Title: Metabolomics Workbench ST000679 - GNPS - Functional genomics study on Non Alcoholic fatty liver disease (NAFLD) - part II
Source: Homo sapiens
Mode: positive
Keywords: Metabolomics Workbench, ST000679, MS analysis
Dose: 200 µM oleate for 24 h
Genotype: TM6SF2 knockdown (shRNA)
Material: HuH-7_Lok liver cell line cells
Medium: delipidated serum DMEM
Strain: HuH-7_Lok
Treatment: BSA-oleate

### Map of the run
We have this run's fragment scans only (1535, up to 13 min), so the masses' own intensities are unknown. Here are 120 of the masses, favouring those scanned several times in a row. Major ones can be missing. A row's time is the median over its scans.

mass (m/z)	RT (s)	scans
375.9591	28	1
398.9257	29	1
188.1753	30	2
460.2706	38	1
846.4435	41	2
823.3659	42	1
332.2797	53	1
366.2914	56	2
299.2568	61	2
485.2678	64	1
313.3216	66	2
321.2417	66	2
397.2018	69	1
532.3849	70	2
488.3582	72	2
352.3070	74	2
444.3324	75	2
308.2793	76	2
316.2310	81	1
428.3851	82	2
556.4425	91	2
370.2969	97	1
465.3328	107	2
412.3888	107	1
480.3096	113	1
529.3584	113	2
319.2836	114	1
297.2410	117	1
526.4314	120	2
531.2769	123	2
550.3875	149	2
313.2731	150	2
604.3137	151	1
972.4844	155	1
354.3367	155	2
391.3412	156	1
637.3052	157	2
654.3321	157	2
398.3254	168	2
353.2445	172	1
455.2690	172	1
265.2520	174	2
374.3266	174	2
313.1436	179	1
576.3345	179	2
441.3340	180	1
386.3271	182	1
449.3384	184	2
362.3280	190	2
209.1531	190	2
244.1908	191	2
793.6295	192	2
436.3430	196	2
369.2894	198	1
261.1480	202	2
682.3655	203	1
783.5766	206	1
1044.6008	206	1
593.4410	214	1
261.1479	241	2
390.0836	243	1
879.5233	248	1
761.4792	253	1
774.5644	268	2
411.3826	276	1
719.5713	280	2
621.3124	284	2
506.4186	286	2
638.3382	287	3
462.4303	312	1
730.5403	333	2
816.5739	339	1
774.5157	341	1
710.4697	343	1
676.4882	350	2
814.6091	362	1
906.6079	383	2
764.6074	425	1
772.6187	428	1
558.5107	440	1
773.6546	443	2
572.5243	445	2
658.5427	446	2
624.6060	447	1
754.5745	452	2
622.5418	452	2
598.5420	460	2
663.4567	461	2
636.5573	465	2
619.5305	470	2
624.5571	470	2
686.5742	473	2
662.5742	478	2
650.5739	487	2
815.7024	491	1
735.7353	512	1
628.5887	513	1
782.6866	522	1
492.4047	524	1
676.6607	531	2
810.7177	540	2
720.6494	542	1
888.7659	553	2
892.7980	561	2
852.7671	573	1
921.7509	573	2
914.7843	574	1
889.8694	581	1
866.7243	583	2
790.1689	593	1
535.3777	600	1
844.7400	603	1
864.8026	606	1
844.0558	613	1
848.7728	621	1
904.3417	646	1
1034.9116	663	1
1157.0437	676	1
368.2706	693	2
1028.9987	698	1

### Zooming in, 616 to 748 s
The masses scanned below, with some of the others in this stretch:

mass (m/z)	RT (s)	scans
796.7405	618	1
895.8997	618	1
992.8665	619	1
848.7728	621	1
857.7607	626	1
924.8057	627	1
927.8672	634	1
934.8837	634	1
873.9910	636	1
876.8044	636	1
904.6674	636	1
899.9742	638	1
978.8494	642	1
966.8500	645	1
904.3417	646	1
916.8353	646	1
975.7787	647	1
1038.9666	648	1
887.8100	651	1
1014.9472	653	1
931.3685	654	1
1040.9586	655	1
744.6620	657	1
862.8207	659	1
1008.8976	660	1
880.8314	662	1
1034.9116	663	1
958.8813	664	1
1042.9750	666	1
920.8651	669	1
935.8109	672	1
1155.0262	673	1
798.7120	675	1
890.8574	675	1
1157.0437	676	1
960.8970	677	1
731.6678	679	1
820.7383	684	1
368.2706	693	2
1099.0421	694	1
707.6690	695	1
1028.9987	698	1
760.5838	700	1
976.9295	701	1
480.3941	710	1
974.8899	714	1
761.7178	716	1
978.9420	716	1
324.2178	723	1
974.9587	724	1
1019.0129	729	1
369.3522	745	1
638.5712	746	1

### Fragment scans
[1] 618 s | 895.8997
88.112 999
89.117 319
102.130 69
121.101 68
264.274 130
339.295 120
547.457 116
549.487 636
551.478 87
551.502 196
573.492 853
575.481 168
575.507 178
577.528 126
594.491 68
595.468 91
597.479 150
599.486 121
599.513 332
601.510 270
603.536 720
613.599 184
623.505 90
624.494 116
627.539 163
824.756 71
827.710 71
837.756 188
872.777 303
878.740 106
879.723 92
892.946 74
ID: Fragments with one fitting formula: 121.101 C9H13+, 88.112 C5H14N+.

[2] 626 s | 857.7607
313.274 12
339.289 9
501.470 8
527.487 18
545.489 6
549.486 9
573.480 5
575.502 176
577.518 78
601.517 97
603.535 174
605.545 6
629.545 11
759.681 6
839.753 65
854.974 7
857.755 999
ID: Best ion formula, uncertain: C55H101O6+.
Peak assignments: 857.755 = C55H101O6+ precursor; 839.753 = C55H99O5+ (H2O lost); 603.535 = C39H71O4+; 601.517 = C39H69O4+; 577.518 = C37H69O4+; 575.502 = C37H67O4+; 549.486 = C35H65O4+; 339.289 = C21H39O3+; 313.274 = C19H37O3+

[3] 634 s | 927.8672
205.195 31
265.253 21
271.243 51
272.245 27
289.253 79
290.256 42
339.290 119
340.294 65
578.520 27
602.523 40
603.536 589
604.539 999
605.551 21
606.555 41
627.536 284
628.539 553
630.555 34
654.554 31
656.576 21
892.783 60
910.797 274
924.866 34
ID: Best ion formula, uncertain: C61H113O5+. What was isolated is the M+2 isotope of that ion.

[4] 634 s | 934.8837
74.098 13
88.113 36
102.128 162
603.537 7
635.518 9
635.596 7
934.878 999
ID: Fragments with one fitting formula: 102.128 C6H16N+, 88.113 C5H14N+.

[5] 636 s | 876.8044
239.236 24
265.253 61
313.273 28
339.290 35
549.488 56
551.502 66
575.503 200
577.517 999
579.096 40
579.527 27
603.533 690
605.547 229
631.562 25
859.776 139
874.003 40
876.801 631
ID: Level 3: TG 52:2 | C55H102O6 | [M+NH4]+. Only the total of carbons and double bonds is known.
Peak assignments: 876.801 = C55H106NO6+ precursor; 859.776 = C55H103O6+ (NH3 lost); 605.547 = C39H73O4+; 603.533 = C39H71O4+; 577.517 = C37H69O4+; 575.503 = C37H67O4+; 551.502 = C35H67O4+; 549.488 = C35H65O4+; 265.253 = C18H33O+

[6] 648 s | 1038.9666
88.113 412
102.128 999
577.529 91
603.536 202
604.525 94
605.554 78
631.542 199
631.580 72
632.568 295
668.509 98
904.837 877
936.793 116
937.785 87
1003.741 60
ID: Fragments with one fitting formula: 102.128 C6H16N+, 88.113 C5H14N+.

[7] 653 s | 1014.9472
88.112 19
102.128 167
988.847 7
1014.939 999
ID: Best ion formula, uncertain: C65H124NO6+.

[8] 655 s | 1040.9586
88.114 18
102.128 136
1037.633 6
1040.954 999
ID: Best ion formula, uncertain: C67H126NO6+.

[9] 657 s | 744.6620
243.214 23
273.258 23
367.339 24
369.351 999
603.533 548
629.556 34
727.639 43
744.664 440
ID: Likely the lipid CE 24:5 (C51H82O2, [M+NH4]+).
Peak assignments: 744.664 = C51H86NO2+ precursor; 727.639 = C51H83O2+ (NH3 lost); 369.351 = C27H45+

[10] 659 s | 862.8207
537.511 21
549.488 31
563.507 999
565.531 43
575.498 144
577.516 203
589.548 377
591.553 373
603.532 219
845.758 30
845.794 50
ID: Composition C55H108NO5+; not identified further. A better scan would help confirm this.

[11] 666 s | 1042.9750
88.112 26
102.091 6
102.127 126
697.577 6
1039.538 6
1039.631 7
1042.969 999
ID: Fragments with one fitting formula: 102.127 C6H16N+, 102.091 C5H12NO+, 88.112 C5H14N+.

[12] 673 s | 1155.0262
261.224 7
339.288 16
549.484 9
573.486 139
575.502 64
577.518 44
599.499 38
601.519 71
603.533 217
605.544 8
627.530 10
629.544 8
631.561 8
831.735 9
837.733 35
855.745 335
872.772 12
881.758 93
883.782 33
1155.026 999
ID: [M+NH4]+ of C73H132O8; a weak lead is CCCCCC=CCC=CCCCCCCCC(=O)OCC(COC(=O)CCCCCCCC=CCC=CCCCCC)OC(=O)CCCCCC(CCCCCCCCCCC)OC(=O)CCCCCCCCCCCCCCC or something close to it.

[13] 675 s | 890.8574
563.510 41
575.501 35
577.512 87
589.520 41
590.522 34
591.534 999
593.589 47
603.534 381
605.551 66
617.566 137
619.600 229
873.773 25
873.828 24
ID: Best ion formula, uncertain: C57H112NO5+. Another ion of the same compound would help confirm this.
Peak assignments: 619.600 = C41H79O3+; 605.551 = C39H73O4+; 593.589 = C39H77O3+; 591.534 = C38H71O4+

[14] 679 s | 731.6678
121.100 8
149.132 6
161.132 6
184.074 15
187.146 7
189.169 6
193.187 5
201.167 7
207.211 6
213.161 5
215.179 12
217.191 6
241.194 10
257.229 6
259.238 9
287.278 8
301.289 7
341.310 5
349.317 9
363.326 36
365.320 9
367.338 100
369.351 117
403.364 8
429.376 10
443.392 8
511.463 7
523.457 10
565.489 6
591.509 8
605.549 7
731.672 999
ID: Fragments with one fitting formula: 161.132 C12H17+, 149.132 C11H17+.

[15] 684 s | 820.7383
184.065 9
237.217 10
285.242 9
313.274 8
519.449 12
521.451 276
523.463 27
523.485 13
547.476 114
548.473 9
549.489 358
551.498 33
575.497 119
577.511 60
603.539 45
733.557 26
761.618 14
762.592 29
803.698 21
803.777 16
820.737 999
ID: triacylglycerol; TG 48:2; C51H94O6; [M+NH4]+.
Peak assignments: 820.737 = C51H98NO6+ precursor; 549.489 = C35H65O4+

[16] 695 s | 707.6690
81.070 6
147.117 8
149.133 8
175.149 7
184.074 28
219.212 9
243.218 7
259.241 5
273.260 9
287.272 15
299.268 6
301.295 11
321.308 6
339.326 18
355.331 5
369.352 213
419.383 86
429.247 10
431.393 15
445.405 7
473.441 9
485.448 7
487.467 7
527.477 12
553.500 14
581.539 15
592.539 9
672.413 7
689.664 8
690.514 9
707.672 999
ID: Formula candidates: C44H87N2O4+ 0.14.

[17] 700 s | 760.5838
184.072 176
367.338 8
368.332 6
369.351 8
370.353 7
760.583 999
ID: phosphatidylcholine; PC 34:1; C42H82NO8P; [M+H]+.
Peak assignments: 760.583 = C42H83NO8P+ precursor; 369.351 = C27H45+; 184.072 = C5H15NO4P+

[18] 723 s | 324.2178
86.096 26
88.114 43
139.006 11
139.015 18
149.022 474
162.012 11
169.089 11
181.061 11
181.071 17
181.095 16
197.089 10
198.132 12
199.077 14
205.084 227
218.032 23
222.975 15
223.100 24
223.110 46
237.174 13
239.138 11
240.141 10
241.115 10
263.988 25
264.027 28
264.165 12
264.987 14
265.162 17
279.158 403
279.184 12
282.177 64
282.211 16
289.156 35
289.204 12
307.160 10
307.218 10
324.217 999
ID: Best ion formula, uncertain: C18H30NO4+. This spectrum alone may not be enough to confirm it.
Ranked candidates for C18H26O4 [M+NH4]+: Dipentyl phthalate, CCCCCOC(=O)c1ccccc1C(=O)OCCCCC: 21%; other: 79%
Peak assignments: 324.217 = C18H30NO4+ precursor; 279.158 = C16H23O4+ (C2H7N lost); 149.022 = C8H5O3+

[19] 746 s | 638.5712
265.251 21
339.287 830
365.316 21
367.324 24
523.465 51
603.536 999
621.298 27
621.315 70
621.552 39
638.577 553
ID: Level 3: DG 18:1_18:1 | C39H72O5 | [M+NH4]+.
Peak assignments: 638.577 = C39H76NO5+ precursor; 603.536 = C39H71O4+ (H2O + NH3 lost); 339.287 = C21H39O3+

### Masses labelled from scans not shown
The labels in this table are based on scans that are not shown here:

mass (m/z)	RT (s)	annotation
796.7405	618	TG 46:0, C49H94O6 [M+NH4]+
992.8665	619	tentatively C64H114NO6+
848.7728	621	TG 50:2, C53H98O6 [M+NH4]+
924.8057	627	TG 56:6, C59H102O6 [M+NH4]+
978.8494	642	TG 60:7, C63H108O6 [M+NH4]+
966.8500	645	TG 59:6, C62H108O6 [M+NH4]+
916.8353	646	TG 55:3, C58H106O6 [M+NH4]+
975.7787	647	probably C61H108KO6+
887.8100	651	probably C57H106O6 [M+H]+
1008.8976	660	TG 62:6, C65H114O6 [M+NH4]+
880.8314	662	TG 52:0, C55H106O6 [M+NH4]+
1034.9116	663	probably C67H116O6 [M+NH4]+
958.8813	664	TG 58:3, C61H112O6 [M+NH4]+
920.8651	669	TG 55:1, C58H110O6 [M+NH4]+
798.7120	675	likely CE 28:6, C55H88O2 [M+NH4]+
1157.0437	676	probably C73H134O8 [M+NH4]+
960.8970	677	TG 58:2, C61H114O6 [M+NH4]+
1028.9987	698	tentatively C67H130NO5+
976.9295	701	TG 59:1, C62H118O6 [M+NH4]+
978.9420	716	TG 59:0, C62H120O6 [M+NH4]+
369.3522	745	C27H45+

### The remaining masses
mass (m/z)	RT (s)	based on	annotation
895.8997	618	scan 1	unassigned
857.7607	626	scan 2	tentatively C55H101O6+
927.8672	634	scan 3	perhaps an isotope peak of C61H113O5+
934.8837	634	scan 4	unassigned
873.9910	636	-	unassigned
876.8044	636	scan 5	TG 52:2, C55H102O6 [M+NH4]+
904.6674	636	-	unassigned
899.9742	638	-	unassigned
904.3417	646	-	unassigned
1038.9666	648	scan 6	unassigned
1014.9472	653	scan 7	tentatively C65H124NO6+
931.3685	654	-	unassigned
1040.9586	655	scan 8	tentatively C67H126NO6+
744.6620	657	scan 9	likely CE 24:5, C51H82O2 [M+NH4]+
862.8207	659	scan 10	probably C55H108NO5+
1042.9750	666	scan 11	unassigned
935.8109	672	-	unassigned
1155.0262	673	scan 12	tentatively CCCCCC=CCC=CCCCCCCCC(=O)OCC(COC(=O)CCCCCCCC=CCC=CCCCCC)OC(=O)CCCCCC(CCCCCCCCCCC)OC(=O)CCCCCCCCCCCCCCC or an isomer, C73H132O8 [M+NH4]+
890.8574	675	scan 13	tentatively C57H112NO5+
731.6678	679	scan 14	unassigned
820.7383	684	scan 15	TG 48:2, C51H94O6 [M+NH4]+
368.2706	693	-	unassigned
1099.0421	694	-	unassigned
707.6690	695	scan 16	unassigned
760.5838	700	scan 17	PC 34:1, C42H82NO8P [M+H]+
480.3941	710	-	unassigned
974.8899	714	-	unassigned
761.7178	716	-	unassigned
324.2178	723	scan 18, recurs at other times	tentatively C18H30NO4+ (perhaps background, or a peak's tail)
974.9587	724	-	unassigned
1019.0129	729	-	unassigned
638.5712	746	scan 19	DG 18:1_18:1, C39H72O5 [M+NH4]+